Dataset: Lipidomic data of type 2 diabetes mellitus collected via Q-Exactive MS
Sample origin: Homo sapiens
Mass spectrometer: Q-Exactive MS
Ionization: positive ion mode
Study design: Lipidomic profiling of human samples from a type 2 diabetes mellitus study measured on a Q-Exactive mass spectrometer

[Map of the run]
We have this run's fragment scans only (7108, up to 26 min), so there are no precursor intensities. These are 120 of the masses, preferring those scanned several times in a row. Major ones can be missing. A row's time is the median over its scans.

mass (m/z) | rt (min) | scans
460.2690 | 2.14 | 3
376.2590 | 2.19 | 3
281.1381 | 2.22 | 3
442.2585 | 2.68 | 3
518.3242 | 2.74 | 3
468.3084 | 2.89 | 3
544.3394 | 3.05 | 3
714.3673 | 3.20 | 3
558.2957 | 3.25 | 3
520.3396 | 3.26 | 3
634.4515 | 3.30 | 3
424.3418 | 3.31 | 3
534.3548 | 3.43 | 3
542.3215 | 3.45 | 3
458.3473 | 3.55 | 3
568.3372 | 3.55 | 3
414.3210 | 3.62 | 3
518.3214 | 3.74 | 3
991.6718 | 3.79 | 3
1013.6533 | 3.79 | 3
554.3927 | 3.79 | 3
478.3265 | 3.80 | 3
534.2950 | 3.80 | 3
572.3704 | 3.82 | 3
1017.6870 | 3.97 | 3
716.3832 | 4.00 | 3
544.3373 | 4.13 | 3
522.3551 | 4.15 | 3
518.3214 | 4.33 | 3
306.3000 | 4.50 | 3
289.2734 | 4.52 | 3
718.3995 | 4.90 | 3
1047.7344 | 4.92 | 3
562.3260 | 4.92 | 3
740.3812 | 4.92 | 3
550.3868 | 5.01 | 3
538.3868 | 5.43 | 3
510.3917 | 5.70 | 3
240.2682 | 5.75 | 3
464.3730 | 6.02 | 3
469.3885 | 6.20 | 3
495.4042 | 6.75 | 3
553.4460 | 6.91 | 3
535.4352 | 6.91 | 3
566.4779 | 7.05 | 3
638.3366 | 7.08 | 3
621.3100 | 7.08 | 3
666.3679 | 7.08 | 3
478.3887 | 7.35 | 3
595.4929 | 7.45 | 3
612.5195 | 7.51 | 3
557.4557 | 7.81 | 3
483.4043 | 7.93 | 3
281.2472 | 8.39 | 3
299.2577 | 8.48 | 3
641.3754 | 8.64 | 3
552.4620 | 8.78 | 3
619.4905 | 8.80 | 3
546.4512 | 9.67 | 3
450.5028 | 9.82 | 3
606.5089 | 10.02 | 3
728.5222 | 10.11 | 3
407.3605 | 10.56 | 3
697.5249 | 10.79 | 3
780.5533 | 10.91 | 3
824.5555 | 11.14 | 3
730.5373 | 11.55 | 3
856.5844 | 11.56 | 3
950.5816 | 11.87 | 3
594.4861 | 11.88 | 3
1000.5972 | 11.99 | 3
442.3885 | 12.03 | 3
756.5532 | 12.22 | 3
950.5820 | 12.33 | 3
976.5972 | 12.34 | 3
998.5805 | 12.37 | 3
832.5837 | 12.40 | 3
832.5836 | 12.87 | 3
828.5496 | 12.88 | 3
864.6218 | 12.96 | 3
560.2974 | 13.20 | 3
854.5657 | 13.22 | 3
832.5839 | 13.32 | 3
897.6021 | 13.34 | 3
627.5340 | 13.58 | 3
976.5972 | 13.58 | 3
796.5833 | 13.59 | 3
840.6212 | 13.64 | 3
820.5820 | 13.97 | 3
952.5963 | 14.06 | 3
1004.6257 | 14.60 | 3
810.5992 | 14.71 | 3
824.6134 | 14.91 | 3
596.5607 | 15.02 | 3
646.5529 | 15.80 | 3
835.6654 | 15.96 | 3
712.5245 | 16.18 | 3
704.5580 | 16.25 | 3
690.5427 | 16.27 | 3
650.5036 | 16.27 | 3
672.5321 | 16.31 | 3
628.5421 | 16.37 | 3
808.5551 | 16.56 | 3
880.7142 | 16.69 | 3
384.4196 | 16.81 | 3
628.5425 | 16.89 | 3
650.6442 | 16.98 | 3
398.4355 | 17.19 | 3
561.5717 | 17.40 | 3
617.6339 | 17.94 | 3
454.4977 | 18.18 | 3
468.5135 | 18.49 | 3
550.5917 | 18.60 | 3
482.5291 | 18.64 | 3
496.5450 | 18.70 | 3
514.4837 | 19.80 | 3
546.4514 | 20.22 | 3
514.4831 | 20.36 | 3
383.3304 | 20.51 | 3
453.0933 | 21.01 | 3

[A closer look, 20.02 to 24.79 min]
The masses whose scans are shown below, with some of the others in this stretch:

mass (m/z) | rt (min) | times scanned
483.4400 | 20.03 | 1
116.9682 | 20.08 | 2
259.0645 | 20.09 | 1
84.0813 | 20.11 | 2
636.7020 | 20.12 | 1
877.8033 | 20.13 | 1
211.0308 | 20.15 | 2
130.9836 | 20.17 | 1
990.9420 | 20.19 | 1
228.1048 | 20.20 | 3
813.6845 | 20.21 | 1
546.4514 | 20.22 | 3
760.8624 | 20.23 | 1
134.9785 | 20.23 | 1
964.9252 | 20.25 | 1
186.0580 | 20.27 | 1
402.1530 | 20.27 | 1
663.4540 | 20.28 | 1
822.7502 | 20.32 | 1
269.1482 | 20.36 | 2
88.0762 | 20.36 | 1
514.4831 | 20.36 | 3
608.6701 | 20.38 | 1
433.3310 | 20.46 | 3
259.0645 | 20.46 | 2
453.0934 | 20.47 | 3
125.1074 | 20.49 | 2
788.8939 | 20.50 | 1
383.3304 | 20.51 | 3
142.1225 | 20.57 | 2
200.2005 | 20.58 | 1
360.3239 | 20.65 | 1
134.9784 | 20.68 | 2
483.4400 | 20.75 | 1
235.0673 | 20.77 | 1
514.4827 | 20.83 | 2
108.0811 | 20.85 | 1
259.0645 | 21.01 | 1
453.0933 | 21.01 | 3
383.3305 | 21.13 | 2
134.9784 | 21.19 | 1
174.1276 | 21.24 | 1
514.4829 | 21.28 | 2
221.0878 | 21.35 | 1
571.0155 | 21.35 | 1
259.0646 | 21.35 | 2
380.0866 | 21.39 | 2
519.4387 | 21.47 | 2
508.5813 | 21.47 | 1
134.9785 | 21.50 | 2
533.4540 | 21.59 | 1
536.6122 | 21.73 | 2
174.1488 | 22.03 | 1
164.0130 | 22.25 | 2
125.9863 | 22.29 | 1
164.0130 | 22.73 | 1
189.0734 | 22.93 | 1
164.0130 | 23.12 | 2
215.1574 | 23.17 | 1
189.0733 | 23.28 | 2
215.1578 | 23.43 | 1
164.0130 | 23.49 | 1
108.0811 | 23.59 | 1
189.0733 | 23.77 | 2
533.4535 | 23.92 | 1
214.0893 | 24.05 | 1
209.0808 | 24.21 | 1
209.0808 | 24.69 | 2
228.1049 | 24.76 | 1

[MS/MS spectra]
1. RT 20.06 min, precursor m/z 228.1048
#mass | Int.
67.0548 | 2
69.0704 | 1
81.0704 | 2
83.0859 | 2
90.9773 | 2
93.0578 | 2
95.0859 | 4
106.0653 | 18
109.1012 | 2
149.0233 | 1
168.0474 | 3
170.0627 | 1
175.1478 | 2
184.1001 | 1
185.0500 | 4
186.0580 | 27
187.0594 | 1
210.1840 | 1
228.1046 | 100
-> Tentative composition C11H18NO2S+. This spectrum alone may not be enough to confirm it.
Annotated peaks: 67.0548 C5H7+ | 81.0704 C6H9+ | 83.0859 C6H11+ | 95.0859 C7H11+ | 106.0653 C7H8N+ | 109.1012 C8H13+ | 168.0474 C8H10NOS+ | 185.0500 C8H11NO2S+• | 186.0580 C8H12NO2S+ | 228.1046 C11H18NO2S+ precursor

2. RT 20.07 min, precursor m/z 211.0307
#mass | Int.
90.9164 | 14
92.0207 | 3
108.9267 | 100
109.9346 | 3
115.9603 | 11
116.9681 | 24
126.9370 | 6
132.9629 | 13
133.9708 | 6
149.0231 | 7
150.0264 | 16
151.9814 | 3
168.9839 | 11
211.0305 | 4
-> Reads as inorganic or metal-containing ion.

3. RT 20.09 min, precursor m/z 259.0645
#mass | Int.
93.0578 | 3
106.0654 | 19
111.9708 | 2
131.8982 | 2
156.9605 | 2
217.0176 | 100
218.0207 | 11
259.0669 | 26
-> Mass differences fit C3H6 to 217.0176. Small ions: 106.0654 C7H8N+. Tentative formulas, best first: C10H13FN2O3P+ 0.08.

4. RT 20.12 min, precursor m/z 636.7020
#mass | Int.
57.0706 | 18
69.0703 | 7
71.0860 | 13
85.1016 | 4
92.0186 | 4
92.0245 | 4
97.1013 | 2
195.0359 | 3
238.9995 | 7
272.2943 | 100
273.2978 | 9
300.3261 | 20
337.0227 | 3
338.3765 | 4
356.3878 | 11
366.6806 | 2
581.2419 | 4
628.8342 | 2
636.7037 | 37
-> Tentative composition C43H90NO+.

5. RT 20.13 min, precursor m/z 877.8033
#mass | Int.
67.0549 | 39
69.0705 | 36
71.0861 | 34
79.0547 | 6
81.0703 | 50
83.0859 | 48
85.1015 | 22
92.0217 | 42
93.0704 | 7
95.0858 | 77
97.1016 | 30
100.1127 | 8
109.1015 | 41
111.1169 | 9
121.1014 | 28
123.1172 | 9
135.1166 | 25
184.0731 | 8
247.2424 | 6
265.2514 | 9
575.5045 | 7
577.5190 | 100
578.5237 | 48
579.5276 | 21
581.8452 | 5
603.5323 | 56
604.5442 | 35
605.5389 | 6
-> Tentative composition C55H106NO6+.

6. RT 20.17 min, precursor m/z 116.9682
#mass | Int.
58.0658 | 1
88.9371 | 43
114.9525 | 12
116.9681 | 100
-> Reads as inorganic or metal-containing ion.

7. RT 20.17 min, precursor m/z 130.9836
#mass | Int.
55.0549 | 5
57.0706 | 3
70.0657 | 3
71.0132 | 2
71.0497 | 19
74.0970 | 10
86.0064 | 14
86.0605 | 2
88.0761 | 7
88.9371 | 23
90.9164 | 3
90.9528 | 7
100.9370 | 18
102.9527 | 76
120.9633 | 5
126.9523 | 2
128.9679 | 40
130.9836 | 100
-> Mass differences fit C2H4 to 102.9527, C3H6 to 88.9371.

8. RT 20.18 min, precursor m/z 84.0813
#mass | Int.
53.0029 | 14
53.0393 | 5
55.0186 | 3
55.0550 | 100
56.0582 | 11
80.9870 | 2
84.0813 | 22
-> Tentative composition C5H10N+.
Annotated peaks: 53.0393 C4H5+ | 55.0550 C4H7+ | 84.0813 C5H10N+ precursor

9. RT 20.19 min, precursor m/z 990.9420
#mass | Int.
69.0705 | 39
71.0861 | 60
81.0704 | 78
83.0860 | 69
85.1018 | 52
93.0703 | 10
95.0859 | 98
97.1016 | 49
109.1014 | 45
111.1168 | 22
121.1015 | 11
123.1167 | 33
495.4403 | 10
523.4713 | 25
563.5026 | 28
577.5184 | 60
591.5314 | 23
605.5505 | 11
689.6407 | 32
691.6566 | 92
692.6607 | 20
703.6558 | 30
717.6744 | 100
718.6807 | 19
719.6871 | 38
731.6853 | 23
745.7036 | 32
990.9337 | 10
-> Ion formula C63H124NO6+; adduct and structure open. Likely class: Glycerolipids.
Annotated peaks: 69.0705 C5H9+ | 71.0861 C5H11+ | 81.0704 C6H9+ | 83.0860 C6H11+ | 85.1018 C6H13+ | 93.0703 C7H9+ | 95.0859 C7H11+ | 97.1016 C7H13+ | 109.1014 C8H13+ | 111.1168 C8H15+ | 121.1015 C9H13+ | 123.1167 C9H15+ | 605.5505 C39H73O4+ | 990.9337 C63H124NO6+ precursor

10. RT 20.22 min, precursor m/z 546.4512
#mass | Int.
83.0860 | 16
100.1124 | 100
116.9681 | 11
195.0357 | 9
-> Tentative formulas, best first: C34H60NO4+ 0.81. Assuming C34H60NO4+: fragment formulas: 100.1124 C6H14N+, 83.0860 C6H11+.

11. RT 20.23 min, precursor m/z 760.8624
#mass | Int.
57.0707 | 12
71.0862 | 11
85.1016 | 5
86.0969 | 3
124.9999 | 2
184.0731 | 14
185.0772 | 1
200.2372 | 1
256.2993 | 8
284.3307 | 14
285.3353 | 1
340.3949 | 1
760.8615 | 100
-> Small ions: 86.0969 C5H12N+, 85.1016 C6H13+, 71.0862 C5H11+.

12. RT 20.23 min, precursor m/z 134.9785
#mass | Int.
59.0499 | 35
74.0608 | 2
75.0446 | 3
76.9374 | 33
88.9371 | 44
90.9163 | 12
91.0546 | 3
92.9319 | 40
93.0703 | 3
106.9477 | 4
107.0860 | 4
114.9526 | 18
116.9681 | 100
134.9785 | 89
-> Reads as inorganic or metal-containing ion.

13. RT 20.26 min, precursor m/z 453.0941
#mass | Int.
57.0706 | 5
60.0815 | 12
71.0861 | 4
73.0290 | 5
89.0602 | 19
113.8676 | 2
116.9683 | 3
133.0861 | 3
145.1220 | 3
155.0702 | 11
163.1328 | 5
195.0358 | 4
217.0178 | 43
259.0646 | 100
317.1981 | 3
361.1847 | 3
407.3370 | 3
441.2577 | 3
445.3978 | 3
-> Small ions: 163.1328 C8H19O3+, 155.0702 C8H11O3+, 89.0602 C4H9O2+, 73.0290 C3H5O2+.

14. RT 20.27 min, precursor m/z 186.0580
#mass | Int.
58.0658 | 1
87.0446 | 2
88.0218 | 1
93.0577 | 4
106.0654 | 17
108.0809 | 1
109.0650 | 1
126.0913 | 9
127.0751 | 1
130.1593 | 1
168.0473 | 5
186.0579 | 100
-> Tentative composition C8H12NO2S+. This spectrum alone may not be enough to confirm it.
Annotated peaks: 58.0658 C3H8N+ | 87.0446 C4H7O2+ | 88.0218 C3H6NS+ | 93.0577 C6H7N+• | 106.0654 C7H8N+ | 109.0650 C7H9O+ | 126.0913 C7H12NO+ | 127.0751 C7H11O2+ | 168.0473 C8H10NOS+ | 186.0579 C8H12NO2S+ precursor

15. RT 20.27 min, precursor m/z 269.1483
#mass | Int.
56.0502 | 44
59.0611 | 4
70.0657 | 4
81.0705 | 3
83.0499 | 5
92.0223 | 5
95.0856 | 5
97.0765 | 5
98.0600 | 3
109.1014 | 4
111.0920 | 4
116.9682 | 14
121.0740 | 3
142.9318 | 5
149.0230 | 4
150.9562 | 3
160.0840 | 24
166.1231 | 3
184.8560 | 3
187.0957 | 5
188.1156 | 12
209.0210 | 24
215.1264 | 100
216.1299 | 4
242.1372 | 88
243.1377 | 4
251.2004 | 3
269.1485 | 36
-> Mass differences fit HCN to 242.1372. Small ions: 83.0499 C5H7O+.

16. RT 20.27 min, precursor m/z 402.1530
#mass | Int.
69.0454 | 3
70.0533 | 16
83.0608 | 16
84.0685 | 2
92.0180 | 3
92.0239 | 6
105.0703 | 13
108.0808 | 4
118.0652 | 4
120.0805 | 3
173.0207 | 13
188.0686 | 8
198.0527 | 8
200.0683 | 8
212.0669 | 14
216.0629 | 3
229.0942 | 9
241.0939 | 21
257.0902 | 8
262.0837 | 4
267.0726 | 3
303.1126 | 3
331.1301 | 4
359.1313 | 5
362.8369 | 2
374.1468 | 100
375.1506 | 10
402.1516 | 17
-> Small ions: 105.0703 C8H9+, 83.0608 C4H7N2+.

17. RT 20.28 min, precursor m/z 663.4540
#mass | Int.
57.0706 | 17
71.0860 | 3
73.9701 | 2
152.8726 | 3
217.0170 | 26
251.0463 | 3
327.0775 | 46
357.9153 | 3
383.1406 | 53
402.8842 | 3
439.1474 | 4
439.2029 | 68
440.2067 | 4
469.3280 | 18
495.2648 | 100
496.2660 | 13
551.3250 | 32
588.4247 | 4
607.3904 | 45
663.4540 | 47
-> Ion formula C42H64O4P+; adduct and structure open.

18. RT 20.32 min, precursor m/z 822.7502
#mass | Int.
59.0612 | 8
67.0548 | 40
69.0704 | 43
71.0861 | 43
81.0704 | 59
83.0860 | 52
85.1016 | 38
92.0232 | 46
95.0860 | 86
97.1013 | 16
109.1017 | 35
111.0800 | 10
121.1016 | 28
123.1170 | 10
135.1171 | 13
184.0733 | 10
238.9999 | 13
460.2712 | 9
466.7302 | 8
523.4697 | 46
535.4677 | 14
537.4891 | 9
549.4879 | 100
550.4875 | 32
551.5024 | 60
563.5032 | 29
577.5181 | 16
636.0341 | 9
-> Tentative composition C51H100NO6+.
Annotated peaks: 67.0548 C5H7+ | 69.0704 C5H9+ | 71.0861 C5H11+ | 81.0704 C6H9+ | 83.0860 C6H11+ | 85.1016 C6H13+ | 95.0860 C7H11+ | 97.1013 C7H13+ | 109.1017 C8H13+ | 111.0800 C7H11O+ | 121.1016 C9H13+ | 123.1170 C9H15+ | 135.1171 C10H15+ | 537.4891 C34H65O4+ | 549.4879 C35H65O4+ | 563.5032 C36H67O4+

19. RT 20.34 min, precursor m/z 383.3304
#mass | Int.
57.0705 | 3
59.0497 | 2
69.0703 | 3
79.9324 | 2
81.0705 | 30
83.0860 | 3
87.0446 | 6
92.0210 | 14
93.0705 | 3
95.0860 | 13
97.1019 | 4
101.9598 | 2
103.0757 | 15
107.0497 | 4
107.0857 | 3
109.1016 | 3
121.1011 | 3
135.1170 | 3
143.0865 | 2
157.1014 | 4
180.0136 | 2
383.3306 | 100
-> Ion C27H43O+, likely [M+H]+ of C27H42O; structure open. Likely class: Steroids and steroid derivatives.
Candidates for C27H42O [M+H]+, with the chance of each: 3,5-cholestadien-7-one, CC(C)CCCC(C)C1CCC2C3C(=O)C=C4C=CCCC4(C)C3CCC12C, p=0.38 | CC(C)CCCC(C)C1CCC2C3=CC=C4CC(=O)CCC4(C)C3CCC21C, p=0.13 | CC(C)CCCC(C)C1CCC2C3C(C=O)=C4C=CCCC4(C)C3CCC12C, p=0.06 | CC(C)CCCC(C)C1CCC2C3CC(=O)C4=CC=CCC4(C)C3CCC12C, p=0.03 | none of these, p=0.40
Annotated peaks: 57.0705 C4H9+ | 59.0497 C3H7O+ | 69.0703 C5H9+ | 81.0705 C6H9+ | 83.0860 C6H11+ | 93.0705 C7H9+ | 95.0860 C7H11+ | 97.1019 C7H13+ | 107.0497 C7H7O+ | 107.0857 C8H11+ | 109.1016 C8H13+ | 121.1011 C9H13+ | 135.1170 C10H15+ | 143.0865 C11H11+ | 157.1014 C12H13+ | 383.3306 C27H43O+ precursor

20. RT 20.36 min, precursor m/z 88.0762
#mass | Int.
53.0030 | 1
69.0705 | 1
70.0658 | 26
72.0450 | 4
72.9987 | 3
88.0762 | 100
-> Ion formula C4H10NO+; adduct and structure open.
Candidates, with the chance of each: Diethanolamine, OCCNCCO as [M+H-H2O]+, p=0.28 | 1,2-dimethylaziridin-2-ol, CN1CC1(C)O as [M+H]+, p=0.05 | 2-(1-Aziridinyl)ethanol, OCCN1CC1 as [M+H]+, p=0.04 | none of these, p=0.63
Annotated peaks: 70.0658 C4H8N+ | 72.0450 C3H6NO+ | 88.0762 C4H10NO+ precursor

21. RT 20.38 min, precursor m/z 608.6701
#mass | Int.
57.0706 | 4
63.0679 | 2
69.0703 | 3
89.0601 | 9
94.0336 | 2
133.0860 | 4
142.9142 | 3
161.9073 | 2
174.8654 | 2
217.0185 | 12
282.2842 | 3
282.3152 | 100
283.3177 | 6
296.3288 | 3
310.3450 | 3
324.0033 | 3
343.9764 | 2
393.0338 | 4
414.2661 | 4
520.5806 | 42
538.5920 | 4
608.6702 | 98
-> Tentative composition C41H86NO+.
Annotated peaks: 57.0706 C4H9+ | 282.3152 C19H40N+ | 608.6702 C41H86NO+ precursor

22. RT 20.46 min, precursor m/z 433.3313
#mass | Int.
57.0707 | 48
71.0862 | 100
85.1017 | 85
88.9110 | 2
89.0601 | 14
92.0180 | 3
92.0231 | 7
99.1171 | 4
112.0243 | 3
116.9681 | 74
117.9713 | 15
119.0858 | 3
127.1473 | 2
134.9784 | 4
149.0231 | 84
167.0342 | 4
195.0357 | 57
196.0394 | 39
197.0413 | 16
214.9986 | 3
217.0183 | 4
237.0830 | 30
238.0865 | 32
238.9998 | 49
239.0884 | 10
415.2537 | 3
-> Ion C27H45O4+, likely [M+H]+ of C27H44O4; structure open.
Candidates for C27H44O4 [M+H]+, with the chance of each: 2-O-decyl 1-O-nonyl benzene-1,2-dicarboxylate, CCCCCCCCCCOC(=O)c1ccccc1C(=O)OCCCCCCCCC, p=0.11 | CC(C)CCCCCCCOC(=O)c1ccccc1C(=O)OCCCCCCC(C)C, p=0.05 | 1-O-decyl 2-O-(7-methyloctyl) benzene-1,2-dicarboxylate, CCCCCCCCCCOC(=O)c1ccccc1C(=O)OCCCCCCC(C)C, p=0.04 | none of these, p=0.80
Annotated peaks: 57.0707 C4H9+ | 71.0862 C5H11+ | 85.1017 C6H13+ | 99.1171 C7H15+ | 149.0231 C8H5O3+

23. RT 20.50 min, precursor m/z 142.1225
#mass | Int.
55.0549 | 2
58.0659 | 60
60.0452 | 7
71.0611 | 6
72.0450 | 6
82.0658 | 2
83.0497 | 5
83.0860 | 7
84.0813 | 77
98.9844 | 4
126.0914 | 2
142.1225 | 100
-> Ion C8H16NO+, likely [M+H]+ of C8H15NO; structure open.
Annotated peaks: 58.0659 C3H8N+ | 60.0452 C2H6NO+ | 72.0450 C3H6NO+ | 83.0497 C5H7O+ | 83.0860 C6H11+ | 84.0813 C5H10N+ | 142.1225 C8H16NO+ precursor

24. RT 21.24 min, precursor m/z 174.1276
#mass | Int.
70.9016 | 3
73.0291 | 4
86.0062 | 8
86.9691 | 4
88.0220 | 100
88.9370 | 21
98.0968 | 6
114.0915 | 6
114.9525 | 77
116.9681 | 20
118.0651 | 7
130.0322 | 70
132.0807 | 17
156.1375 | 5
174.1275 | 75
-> Tentative composition C12H16N+. This spectrum alone may not be enough to confirm it. Much of the strong signal is not assigned to this ion.

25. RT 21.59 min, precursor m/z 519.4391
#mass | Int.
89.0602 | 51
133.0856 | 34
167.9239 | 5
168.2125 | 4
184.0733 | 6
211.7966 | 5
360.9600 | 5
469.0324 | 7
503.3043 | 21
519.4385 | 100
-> Ion C31H60NaO4+, likely [M+Na]+ of C31H60O4; structure open. Likely class: Fatty Acyls. Another ion of the same compound would help confirm this.

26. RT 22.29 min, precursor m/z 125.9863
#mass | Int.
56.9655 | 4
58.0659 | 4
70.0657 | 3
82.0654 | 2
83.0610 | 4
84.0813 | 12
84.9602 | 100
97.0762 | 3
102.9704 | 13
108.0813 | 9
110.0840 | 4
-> Reads as inorganic or metal-containing ion.

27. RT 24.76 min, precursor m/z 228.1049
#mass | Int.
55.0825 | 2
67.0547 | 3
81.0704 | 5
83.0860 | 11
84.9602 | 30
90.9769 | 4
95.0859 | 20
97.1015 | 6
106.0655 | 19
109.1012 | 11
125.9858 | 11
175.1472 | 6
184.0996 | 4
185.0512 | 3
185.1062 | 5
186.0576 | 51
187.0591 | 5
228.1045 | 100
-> Mass differences fit C3H6 to 186.0576. Small ions: 109.1012 C8H13+, 106.0655 C7H8N+, 97.1015 C7H13+, 95.0859 C7H11+, 83.0860 C6H11+, 81.0704 C6H9+, 67.0547 C5H7+.

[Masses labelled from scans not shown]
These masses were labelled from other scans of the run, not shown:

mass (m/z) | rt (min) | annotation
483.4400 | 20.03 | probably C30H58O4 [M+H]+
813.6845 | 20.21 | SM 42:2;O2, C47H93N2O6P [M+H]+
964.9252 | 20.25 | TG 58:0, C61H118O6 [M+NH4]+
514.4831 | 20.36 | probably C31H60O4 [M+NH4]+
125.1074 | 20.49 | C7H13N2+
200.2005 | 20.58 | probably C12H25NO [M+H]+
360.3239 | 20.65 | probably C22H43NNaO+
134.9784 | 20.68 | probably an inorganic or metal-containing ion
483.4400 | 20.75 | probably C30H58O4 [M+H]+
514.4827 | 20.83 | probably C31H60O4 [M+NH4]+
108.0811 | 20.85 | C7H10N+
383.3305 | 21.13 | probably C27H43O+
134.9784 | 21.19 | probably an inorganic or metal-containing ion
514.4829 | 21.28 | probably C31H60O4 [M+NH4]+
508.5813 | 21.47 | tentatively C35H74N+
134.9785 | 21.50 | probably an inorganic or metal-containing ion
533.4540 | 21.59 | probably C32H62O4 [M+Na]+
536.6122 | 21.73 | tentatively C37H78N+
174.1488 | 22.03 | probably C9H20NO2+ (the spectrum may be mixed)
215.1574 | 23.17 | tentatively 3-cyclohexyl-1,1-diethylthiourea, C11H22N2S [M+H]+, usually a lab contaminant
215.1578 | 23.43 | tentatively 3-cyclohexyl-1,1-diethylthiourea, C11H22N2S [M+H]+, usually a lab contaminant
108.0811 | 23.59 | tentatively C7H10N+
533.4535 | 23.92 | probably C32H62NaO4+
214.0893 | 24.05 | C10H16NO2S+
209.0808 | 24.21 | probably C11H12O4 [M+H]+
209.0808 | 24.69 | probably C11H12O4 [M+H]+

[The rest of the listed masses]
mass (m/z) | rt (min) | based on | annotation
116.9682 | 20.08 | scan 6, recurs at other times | probably an inorganic or metal-containing ion (perhaps background, or a peak's tail)
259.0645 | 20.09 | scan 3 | unassigned
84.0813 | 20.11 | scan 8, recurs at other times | tentatively C5H10N+ (perhaps background, or a peak's tail)
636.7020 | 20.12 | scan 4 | tentatively C43H90NO+
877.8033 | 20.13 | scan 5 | perhaps an isotope peak of C55H106NO6+
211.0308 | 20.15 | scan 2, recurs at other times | probably an inorganic or metal-containing ion (perhaps background, or a peak's tail)
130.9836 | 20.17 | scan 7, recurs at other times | unassigned (perhaps background, or a peak's tail)
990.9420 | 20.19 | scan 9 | C63H124NO6+
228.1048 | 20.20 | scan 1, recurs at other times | tentatively C11H18NO2S+ (perhaps background, or a peak's tail)
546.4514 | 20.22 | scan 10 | unassigned
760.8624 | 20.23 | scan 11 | unassigned
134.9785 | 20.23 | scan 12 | probably an inorganic or metal-containing ion
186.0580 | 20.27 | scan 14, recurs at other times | tentatively C8H12NO2S+ (perhaps background, or a peak's tail)
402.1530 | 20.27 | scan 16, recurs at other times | unassigned (perhaps background, or a peak's tail)
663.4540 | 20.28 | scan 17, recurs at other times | probably C42H64O4P+ (perhaps background, or a peak's tail)
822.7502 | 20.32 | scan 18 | tentatively C51H100NO6+
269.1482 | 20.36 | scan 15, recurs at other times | unassigned (perhaps background, or a peak's tail)
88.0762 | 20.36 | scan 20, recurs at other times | C4H10NO+ (perhaps background, or a peak's tail)
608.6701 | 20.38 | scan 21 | tentatively C41H86NO+
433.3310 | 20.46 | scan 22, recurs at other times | probably C27H44O4 [M+H]+ (perhaps background, or a peak's tail)
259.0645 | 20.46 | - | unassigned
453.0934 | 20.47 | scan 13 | unassigned
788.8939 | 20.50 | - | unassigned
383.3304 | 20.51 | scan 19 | probably C27H42O [M+H]+
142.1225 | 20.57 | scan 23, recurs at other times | probably C8H15NO [M+H]+ (perhaps background, or a peak's tail)
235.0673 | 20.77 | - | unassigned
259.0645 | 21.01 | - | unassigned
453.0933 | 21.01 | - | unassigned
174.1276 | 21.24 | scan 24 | tentatively C12H16N+ (the spectrum may be mixed)
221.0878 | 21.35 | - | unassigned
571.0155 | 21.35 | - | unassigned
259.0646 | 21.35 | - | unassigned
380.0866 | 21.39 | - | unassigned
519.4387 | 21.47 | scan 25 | probably C31H60O4 [M+Na]+
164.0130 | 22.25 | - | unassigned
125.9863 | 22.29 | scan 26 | probably an inorganic or metal-containing ion
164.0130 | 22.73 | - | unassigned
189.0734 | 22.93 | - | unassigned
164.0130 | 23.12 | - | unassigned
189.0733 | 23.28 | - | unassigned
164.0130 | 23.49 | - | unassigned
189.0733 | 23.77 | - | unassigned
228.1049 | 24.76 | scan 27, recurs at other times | unassigned (perhaps background, or a peak's tail)